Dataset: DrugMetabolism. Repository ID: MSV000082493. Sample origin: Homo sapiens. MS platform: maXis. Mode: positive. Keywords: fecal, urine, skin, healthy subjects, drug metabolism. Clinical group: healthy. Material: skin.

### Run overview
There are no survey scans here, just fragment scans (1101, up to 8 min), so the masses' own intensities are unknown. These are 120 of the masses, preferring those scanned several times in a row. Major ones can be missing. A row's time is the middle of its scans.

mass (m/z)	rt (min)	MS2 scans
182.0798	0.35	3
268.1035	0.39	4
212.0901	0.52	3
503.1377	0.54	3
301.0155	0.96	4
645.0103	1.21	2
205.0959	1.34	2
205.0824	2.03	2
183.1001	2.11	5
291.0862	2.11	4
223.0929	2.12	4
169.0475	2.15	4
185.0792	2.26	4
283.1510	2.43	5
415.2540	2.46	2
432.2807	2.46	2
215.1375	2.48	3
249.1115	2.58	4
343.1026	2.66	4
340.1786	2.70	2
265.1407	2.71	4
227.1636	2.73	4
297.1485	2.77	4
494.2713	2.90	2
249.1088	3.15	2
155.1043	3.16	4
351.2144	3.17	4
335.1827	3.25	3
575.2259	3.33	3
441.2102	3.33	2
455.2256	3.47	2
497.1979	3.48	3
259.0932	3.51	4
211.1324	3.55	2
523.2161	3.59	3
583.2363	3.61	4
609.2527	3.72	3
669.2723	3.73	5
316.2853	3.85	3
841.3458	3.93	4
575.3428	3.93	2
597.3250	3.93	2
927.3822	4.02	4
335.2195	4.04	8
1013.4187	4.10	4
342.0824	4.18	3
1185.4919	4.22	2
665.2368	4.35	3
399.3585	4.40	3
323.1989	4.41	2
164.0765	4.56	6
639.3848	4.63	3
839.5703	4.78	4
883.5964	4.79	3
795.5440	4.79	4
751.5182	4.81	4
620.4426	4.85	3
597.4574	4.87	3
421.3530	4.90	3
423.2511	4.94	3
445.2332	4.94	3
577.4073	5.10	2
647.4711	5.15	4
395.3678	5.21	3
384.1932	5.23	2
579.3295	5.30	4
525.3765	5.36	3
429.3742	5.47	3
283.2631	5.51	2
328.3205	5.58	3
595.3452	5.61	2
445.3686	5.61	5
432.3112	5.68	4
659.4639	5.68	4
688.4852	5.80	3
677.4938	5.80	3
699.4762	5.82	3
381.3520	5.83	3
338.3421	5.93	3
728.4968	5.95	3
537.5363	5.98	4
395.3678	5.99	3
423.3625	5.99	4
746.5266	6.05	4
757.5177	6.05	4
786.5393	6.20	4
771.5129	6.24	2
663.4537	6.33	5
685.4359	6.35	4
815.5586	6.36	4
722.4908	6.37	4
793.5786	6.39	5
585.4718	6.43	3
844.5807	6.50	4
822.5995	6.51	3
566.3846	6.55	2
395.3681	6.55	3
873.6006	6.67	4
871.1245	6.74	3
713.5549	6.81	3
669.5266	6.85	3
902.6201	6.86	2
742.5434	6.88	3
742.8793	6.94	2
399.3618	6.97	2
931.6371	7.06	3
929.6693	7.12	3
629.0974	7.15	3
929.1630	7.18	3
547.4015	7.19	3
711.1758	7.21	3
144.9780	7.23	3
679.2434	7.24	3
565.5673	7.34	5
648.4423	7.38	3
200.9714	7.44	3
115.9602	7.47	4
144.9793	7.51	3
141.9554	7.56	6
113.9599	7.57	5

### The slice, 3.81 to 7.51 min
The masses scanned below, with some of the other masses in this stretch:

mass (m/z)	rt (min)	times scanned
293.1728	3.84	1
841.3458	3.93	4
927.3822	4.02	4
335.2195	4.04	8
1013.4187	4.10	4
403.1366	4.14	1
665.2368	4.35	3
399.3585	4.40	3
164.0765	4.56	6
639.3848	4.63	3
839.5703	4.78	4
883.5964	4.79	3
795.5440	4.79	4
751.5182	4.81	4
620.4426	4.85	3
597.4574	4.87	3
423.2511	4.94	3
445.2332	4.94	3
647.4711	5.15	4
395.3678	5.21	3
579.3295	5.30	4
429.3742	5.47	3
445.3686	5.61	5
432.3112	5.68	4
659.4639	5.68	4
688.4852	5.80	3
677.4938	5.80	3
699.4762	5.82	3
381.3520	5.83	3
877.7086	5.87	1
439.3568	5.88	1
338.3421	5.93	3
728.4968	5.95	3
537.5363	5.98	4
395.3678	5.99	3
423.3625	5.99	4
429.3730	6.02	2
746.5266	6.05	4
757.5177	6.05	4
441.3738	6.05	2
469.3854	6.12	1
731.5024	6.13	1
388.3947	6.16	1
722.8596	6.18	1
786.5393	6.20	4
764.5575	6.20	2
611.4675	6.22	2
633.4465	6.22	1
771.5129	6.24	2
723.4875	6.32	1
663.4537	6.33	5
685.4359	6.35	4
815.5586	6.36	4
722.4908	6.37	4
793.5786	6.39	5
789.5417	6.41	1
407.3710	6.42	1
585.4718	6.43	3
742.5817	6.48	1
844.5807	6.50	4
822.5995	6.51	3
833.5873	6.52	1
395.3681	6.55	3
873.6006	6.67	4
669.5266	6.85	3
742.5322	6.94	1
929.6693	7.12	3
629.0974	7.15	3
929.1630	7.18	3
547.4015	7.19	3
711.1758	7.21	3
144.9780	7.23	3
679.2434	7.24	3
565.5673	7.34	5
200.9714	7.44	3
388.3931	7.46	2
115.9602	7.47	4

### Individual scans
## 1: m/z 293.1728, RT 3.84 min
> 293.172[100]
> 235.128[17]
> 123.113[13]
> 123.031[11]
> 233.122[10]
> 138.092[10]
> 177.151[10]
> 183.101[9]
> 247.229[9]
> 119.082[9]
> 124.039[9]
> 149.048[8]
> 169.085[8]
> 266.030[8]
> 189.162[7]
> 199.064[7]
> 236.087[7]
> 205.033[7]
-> Ion formula probably C17H25O4+. Another ion of the same compound would help confirm this.

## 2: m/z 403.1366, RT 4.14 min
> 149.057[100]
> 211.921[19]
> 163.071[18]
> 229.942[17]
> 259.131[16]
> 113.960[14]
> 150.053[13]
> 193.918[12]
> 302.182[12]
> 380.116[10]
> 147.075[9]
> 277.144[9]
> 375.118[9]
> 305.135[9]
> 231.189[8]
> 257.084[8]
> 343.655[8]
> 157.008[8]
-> Ion formula probably C19H24NaO8+. Estimated probability 0.59.

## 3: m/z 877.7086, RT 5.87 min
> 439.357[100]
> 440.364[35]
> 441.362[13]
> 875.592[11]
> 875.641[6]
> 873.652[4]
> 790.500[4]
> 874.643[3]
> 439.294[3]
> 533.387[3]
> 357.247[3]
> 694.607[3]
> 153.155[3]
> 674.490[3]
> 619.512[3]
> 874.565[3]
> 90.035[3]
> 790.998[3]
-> Ion formula probably C60H93O4+. Another ion of the same compound would help confirm this. Estimated probability 0.53.

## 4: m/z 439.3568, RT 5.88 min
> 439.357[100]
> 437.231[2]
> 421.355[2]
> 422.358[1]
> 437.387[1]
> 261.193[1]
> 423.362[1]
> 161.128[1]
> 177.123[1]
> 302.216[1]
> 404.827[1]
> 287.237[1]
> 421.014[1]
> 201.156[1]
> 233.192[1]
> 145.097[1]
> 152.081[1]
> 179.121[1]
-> Ion formula probably C30H47O2+. A better scan would help confirm this.

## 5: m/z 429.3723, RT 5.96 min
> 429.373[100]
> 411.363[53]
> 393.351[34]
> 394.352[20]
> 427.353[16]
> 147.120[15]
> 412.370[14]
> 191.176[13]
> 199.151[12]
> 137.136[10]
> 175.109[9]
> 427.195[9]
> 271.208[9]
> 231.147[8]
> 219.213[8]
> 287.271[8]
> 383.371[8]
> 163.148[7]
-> Losses from the precursor: H2O to 411.363, 2 H2O to 393.351. Ion formula probably C29H49O2+.

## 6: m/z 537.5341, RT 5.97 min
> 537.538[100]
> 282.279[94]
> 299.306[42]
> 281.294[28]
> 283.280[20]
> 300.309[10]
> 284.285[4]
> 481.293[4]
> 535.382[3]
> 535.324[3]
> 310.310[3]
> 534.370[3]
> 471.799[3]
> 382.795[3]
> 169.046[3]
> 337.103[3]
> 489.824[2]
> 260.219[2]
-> [M+H]+ of C34H68N2O2; a weak lead is N-[2-(hexadecanoylamino)ethyl]hexadecanamide, CCCCCCCCCCCCCCCC(=O)NCCNC(=O)CCCCCCCCCCCCCCC or something close to it. Estimated probability 0.65.

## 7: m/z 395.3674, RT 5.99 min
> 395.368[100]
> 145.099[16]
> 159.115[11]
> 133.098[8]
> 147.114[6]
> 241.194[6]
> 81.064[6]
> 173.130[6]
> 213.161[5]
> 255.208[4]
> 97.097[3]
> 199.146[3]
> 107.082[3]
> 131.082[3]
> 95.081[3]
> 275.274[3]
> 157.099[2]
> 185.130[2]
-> Ion formula probably C29H47+. A better scan would help confirm this.

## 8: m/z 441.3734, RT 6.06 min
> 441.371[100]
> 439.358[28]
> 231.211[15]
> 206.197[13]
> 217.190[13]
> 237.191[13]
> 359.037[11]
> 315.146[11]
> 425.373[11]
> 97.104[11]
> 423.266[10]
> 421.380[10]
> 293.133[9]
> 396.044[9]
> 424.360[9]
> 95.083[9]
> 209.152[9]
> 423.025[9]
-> Ion formula probably C30H49O2+.

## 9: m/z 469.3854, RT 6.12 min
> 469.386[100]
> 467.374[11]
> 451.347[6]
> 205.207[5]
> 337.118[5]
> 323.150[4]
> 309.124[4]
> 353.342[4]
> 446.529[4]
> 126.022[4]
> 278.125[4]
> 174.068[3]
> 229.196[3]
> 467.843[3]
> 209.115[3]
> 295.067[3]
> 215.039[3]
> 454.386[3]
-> Ion formula probably C26H54NaO5+. Another ion of the same compound would help confirm this.

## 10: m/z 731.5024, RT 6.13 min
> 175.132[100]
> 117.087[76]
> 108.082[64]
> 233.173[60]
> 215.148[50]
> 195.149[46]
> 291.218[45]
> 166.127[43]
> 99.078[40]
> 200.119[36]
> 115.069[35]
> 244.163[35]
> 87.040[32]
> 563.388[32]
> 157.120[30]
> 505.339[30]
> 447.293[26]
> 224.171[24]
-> Ion formula probably C41H73NaO7P+. Another ion of the same compound would help confirm this. Some main peaks are unassigned, so the spectrum may be mixed.

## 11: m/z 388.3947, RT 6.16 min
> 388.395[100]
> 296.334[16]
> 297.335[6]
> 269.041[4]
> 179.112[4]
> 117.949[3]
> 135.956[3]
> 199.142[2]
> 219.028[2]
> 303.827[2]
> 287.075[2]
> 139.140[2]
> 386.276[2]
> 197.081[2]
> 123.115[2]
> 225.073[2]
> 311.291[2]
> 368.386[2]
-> Ion formula probably C27H50N+.

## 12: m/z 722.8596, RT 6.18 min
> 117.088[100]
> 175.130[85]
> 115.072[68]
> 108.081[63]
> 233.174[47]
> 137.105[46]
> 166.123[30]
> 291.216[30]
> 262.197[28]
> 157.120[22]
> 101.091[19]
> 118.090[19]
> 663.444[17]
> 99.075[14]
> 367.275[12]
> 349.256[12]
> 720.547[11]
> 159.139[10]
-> By mass alone: 166.123 C10H16NO+, 159.139 C9H19O2+, 108.081 C7H10N+. Formula: undetermined. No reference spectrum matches.

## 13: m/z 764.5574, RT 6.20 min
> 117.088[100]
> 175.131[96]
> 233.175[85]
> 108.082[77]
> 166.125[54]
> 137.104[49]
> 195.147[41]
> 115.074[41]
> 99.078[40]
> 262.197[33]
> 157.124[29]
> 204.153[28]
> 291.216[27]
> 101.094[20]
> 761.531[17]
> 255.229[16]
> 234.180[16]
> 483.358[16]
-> Ion formula probably C42H79NNaO9+. Another ion of the same compound would help confirm this. Estimated probability 0.66.

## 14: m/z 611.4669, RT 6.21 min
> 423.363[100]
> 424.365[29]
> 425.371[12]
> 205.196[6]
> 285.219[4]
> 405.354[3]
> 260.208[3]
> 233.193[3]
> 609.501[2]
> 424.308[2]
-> Likely formula C39H62O5 ([M+H]+, ion C39H63O5+). Estimated probability 0.86.

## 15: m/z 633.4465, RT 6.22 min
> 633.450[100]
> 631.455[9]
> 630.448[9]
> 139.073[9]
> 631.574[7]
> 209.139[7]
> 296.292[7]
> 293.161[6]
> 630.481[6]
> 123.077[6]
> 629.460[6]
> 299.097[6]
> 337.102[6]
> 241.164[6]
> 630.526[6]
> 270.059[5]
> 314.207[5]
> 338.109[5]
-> Appears at about the same time as scan 14, and together they fit one molecule, C39H62O5, as [M+H]+ there and [M+Na]+ here. That would make the ion C39H62NaO5+.

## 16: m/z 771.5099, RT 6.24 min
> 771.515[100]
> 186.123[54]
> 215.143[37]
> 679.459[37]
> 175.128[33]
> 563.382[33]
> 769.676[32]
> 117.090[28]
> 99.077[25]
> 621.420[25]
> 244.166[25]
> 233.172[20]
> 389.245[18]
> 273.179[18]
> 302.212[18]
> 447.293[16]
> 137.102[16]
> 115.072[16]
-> Formula: undetermined. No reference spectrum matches.

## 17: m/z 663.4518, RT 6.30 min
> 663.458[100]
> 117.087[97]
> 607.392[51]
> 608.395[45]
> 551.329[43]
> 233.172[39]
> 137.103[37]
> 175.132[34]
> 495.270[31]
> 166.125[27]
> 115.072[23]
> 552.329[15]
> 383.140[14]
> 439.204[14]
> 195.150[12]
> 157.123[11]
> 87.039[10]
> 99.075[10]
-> Composition C42H64O4P+; not identified further. A better scan would help confirm this.

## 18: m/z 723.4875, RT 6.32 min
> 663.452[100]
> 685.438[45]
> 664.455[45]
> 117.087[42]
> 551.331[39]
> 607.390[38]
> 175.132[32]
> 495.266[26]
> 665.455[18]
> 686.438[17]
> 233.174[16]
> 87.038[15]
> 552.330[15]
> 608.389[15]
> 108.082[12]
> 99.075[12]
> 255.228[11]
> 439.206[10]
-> By mass alone: 108.082 C7H10N+. Formula: undetermined. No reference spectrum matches.

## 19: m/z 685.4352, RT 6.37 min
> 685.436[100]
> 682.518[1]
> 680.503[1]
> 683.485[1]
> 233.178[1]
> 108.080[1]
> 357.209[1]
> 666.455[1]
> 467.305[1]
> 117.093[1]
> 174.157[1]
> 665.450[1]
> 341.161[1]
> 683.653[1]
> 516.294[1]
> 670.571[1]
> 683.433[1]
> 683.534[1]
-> Composition C42H63NaO4P+; not identified further. Another ion of the same compound would help confirm this.

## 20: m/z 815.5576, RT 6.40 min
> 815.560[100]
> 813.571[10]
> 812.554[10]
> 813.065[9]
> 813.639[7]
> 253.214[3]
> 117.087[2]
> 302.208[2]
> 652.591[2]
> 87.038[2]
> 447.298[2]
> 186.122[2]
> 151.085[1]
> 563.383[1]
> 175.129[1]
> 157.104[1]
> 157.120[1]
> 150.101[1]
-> Composition C46H81NaO8P+; not identified further. Another ion of the same compound would help confirm this.

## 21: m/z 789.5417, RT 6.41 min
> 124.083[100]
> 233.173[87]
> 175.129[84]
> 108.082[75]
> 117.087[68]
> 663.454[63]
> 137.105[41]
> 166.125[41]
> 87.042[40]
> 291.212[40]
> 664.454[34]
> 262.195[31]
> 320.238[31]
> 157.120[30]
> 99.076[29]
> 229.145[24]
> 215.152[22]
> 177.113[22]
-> Ion formula probably C46H78O8P+. Another ion of the same compound would help confirm this. Some main peaks are unassigned, so the spectrum may be mixed.

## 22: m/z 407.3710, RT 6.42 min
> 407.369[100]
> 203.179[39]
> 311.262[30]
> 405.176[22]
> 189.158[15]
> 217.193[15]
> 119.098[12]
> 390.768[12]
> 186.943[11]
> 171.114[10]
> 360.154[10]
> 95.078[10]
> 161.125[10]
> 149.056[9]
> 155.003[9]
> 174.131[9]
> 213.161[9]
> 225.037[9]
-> Ion formula probably C30H47+. A better scan would help confirm this.

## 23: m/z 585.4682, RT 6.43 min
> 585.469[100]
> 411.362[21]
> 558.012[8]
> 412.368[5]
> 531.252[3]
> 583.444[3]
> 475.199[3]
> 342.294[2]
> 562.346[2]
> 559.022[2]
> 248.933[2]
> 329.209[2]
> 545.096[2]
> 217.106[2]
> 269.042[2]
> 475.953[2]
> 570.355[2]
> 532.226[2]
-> Composition C32H66NaO7+; not identified further. Another ion of the same compound would help confirm this.

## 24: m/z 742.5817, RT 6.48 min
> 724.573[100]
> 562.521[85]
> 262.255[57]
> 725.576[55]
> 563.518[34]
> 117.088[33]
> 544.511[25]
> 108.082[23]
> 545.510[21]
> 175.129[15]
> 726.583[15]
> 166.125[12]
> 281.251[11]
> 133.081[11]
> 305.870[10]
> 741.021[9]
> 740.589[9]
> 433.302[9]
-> Losses from the precursor: H2O to 724.573, C6H12O6 to 562.521. Likely formula C42H79NO9 ([M+H]+, ion C42H80NO9+). Estimated probability 0.91.

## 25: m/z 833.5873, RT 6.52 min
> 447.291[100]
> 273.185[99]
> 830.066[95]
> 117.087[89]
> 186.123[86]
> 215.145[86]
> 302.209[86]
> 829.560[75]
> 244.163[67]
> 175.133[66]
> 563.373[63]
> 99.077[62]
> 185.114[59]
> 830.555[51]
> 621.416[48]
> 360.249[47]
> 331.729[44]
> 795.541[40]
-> Ion formula probably C48H83NO8P+. The selected precursor is its M+1 isotope peak.

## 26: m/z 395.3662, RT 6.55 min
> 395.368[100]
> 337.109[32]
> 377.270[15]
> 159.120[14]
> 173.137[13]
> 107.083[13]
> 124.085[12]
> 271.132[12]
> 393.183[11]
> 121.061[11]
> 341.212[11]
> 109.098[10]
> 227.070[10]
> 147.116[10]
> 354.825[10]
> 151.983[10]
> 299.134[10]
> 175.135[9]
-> Ion formula probably C29H47+. A better scan would help confirm this. Some main peaks are unassigned, so the spectrum may be mixed.

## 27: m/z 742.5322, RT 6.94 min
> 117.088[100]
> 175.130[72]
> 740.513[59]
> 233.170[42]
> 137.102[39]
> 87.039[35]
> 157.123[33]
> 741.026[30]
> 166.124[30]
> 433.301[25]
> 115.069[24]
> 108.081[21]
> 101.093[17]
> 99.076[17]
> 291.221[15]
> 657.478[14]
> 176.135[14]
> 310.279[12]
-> By mass alone: 157.123 C9H17O2+, 108.081 C7H10N+. Formula: undetermined. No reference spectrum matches.

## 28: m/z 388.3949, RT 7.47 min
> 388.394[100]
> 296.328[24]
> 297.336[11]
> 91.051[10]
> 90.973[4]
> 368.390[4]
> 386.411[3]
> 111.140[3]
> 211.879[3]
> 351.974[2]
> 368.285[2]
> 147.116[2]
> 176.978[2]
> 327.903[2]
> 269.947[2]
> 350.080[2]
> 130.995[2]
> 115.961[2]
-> [M]+ of C27H50N; a weak lead is N-Benzyldimethylstearyl ammonium, CCCCCCCCCCCCCCCCCC[N+](C)(C)Cc1ccccc1 or something close to it. Estimated probability 0.58.

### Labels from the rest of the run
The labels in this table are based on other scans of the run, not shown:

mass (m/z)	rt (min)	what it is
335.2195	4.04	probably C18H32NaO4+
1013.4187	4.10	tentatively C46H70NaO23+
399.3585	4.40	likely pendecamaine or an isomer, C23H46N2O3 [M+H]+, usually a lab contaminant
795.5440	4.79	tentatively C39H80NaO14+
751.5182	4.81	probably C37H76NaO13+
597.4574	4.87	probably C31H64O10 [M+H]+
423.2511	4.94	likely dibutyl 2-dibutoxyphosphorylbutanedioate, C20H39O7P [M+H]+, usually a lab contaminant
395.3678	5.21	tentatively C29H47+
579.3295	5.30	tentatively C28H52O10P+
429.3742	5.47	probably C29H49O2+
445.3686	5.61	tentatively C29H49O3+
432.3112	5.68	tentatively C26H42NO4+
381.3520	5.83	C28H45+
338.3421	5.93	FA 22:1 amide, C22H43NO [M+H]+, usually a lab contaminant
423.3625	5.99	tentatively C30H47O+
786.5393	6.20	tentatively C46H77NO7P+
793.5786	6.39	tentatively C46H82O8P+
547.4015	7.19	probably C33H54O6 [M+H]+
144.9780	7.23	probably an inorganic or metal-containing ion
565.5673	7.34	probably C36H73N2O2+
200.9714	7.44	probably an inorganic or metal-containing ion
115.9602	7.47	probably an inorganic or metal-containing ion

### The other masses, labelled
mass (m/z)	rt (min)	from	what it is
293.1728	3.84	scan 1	tentatively C17H25O4+
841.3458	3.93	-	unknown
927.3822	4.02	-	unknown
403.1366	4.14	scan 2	tentatively C19H24NaO8+
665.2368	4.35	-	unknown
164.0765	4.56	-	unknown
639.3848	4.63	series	likely a PEG-type polymer or detergent, in a series 44.026 Da apart in neutral mass
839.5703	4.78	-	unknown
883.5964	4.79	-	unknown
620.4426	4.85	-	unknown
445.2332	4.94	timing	probably [M+Na]+ of the molecule that gives 423.2511 (likely dibutyl 2-dibutoxyphosphorylbutanedioate), usually a lab contaminant
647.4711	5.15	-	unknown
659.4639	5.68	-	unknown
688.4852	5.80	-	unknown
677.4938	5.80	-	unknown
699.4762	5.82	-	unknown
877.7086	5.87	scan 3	tentatively C60H93O4+
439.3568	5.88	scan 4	tentatively C30H47O2+
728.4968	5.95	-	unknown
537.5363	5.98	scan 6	tentatively N-[2-(hexadecanoylamino)ethyl]hexadecanamide or an isomer, C34H68N2O2 [M+H]+, usually a lab contaminant
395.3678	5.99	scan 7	tentatively C29H47+
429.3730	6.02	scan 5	tentatively C29H49O2+
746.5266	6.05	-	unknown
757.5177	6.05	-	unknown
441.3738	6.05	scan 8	tentatively C30H49O2+
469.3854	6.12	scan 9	tentatively C26H54NaO5+
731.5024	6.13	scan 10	tentatively C41H73NaO7P+ (the spectrum may be mixed)
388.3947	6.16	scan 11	tentatively C27H50N+
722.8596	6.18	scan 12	unknown
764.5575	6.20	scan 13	tentatively C42H79NNaO9+
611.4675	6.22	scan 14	probably C39H62O5 [M+H]+
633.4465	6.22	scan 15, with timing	probably [M+Na]+ of the molecule that gives 611.4675 (C39H62O5)
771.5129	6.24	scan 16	unknown
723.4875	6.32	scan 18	unknown
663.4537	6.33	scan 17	probably C42H64O4P+
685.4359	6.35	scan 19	probably C42H63NaO4P+
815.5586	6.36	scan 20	probably C46H81NaO8P+
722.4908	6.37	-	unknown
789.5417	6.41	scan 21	tentatively C46H78O8P+ (the spectrum may be mixed)
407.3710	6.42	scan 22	tentatively C30H47+
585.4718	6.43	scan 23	probably C32H66NaO7+
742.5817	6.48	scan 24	probably C42H79NO9 [M+H]+
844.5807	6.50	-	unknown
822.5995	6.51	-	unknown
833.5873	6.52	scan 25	perhaps an isotope peak of C48H83NO8P+
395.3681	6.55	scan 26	tentatively C29H47+ (the spectrum may be mixed)
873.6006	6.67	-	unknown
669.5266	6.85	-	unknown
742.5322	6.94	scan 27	unknown
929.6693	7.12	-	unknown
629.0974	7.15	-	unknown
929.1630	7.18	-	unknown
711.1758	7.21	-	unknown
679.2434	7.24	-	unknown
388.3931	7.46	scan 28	tentatively N-Benzyldimethylstearyl ammonium or an isomer, C27H50N [M]+, usually a lab contaminant

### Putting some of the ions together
- At 4.94 min, 2 masses probably come from one molecule, likely dibutyl 2-dibutoxyphosphorylbutanedioate (C20H39O7P), usually a lab contaminant: 423.2511 [M+H]+ and 445.2332 [M+Na]+.
- At 6.22 min, 2 masses probably come from one molecule, C39H62O5: 611.4675 [M+H]+ and 633.4465 [M+Na]+.